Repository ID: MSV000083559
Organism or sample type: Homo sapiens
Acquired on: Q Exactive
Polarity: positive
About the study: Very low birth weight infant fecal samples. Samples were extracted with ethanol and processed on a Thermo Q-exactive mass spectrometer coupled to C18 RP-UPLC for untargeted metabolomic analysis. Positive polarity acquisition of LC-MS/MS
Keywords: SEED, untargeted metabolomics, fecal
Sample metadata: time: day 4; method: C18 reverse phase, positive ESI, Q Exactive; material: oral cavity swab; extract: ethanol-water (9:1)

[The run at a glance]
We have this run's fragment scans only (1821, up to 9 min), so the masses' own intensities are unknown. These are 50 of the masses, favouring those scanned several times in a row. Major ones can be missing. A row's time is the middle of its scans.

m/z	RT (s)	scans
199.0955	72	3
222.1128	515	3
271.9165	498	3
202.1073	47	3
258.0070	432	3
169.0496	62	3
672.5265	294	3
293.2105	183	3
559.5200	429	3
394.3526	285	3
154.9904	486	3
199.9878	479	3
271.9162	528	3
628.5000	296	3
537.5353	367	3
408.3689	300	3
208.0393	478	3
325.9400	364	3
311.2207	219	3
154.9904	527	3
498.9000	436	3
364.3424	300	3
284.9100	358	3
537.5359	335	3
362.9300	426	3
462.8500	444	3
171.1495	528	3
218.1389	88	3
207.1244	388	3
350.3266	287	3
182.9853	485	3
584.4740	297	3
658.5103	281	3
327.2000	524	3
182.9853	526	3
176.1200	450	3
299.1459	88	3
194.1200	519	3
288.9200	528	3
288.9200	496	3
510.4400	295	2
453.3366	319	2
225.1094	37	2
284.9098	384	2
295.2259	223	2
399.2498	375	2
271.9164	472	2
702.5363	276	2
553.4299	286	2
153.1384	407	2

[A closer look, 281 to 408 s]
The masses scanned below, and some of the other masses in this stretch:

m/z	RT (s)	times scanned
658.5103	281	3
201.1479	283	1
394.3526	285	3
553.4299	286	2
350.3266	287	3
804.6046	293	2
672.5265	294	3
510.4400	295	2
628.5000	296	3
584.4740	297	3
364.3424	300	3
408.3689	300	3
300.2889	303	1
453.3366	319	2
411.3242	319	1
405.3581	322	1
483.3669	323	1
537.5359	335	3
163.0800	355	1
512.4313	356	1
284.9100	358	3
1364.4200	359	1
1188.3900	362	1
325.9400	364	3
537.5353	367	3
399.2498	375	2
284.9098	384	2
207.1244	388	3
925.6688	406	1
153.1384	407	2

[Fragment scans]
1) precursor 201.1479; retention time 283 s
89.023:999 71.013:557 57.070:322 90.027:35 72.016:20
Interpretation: Ion C11H21O3+, likely [M+H]+ of C11H20O3; structure open.
Peaks:
- 57.070 = C4H9+
- 71.013 = C3H3O2+
- 89.023 = C3H5O3+
Chance of each structure for C11H20O3 [M+H]+:
- octyl 3-oxopropanoate, CCCCCCCCOC(=O)CC=O (11%)
- butyl 3-butoxyprop-2-enoate, CCCCOC=CC(=O)OCCCC (9%)
- none of these (80%)

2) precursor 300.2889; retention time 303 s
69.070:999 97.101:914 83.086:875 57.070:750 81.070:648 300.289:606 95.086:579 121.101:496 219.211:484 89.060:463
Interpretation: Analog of FA 18:1 amide; mass difference +18.0106, +H2O. Ion formula C18H38NO2+. Likely change: water added: a hydrated form, or a less dehydrated ion of the same compound. The formula is firmer than the structure.
Peaks:
- 57.070 = C4H9+
- 69.070 = C5H9+
- 81.070 = C6H9+
- 83.086 = C6H11+
- 95.086 = C7H11+
- 97.101 = C7H13+
- 121.101 = C9H13+
- 300.289 = C18H38NO2+ precursor

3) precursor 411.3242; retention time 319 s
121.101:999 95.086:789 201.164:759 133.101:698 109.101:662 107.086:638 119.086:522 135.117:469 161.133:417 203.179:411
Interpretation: The ion is C28H43O2+.
Peaks:
- 95.086 = C7H11+
- 107.086 = C8H11+
- 109.101 = C8H13+
- 119.086 = C9H11+
- 121.101 = C9H13+
- 133.101 = C10H13+
- 135.117 = C10H15+
- 161.133 = C12H17+
- 201.164 = C15H21+
- 203.179 = C15H23+

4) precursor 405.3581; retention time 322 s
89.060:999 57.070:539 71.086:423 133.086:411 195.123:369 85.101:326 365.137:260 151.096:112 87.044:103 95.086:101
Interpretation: Ion C23H49O5+, likely [M+H]+ of C23H48O5; structure open. Class: Organooxygen compounds.
Peaks:
- 57.070 = C4H9+
- 71.086 = C5H11+
- 85.101 = C6H13+
- 87.044 = C4H7O2+
- 95.086 = C7H11+
- 151.096 = C6H15O4+
- 195.123 = C8H19O5+

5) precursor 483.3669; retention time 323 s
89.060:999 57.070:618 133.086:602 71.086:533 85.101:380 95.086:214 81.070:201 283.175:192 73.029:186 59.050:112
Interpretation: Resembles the [M+H]+ spectrum of Laureth-5 (CCCCCCCCCCCCOCCOCCOCCOCCOCCO, m/z 407.3367); the precursor differs by +C6H4. Ion C28H51O6+, neutral C28H50O6. The formula is firmer than the structure.
Peaks:
- 57.070 = C4H9+
- 71.086 = C5H11+
- 85.101 = C6H13+

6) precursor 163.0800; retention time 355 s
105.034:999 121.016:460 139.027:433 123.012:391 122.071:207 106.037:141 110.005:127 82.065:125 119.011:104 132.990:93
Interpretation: Not annotated.

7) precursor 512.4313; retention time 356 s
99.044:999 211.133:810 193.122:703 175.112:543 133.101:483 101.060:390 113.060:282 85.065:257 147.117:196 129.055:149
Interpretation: Ion formula probably C30H58NO5+.
Peaks:
- 85.065 = C5H9O+
- 99.044 = C5H7O2+
- 101.060 = C5H9O2+
- 113.060 = C6H9O2+
- 129.055 = C6H9O3+
- 133.101 = C10H13+
- 147.117 = C11H15+
- 175.112 = C12H15O+
- 193.122 = C12H17O2+
- 211.133 = C12H19O3+

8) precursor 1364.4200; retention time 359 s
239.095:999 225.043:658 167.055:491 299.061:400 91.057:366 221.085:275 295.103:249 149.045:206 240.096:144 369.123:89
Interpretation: Likely siloxane background ion.

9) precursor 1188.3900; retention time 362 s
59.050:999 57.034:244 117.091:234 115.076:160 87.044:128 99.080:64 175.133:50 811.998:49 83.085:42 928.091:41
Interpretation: Low-mass fragments fit 117.091 C6H13O2+, 115.076 C6H11O2+, 99.080 C6H11O+, 87.044 C4H7O2+, 59.050 C3H7O+, 57.034 C3H5O+.

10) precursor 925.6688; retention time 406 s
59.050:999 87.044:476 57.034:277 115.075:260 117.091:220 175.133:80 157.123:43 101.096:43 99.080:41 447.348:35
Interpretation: Low-mass fragments fit 117.091 C6H13O2+, 115.075 C6H11O2+, 87.044 C4H7O2+, 59.050 C3H7O+, 57.034 C3H5O+.

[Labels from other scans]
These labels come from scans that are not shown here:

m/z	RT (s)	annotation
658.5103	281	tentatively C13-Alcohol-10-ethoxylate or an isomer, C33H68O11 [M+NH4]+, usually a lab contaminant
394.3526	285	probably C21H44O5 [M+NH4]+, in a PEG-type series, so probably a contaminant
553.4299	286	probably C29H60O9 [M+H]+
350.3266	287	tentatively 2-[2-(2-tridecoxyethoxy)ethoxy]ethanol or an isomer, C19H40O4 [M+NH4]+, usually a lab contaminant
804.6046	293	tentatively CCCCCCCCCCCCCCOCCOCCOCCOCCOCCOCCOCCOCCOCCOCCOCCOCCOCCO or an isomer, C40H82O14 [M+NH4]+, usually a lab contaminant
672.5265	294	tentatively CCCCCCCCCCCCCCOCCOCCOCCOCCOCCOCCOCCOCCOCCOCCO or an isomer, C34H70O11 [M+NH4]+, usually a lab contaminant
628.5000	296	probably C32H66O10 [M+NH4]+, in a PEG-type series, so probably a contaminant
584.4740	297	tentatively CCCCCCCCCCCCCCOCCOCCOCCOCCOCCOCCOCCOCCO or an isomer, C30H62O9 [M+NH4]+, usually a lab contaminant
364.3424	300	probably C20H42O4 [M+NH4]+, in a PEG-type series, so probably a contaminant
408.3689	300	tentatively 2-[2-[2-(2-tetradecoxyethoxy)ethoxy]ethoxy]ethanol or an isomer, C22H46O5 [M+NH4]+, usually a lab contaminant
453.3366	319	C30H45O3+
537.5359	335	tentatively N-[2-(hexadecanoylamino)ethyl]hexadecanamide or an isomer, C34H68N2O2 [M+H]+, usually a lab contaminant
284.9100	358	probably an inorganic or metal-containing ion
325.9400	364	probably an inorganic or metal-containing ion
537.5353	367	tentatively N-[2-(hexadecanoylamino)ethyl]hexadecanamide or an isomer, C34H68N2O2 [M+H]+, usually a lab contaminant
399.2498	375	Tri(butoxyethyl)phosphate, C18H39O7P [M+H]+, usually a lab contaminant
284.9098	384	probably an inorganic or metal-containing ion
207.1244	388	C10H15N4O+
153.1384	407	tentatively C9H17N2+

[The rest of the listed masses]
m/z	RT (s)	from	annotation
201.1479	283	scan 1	probably C11H20O3 [M+H]+
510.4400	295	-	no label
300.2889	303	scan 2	C18H38NO2+
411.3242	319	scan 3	C28H43O2+
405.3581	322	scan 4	probably C23H48O5 [M+H]+
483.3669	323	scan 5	probably C28H50O6 [M+H]+
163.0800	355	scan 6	no label
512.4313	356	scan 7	tentatively C30H58NO5+
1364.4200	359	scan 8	probably a siloxane background ion
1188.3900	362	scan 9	no label
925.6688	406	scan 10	no label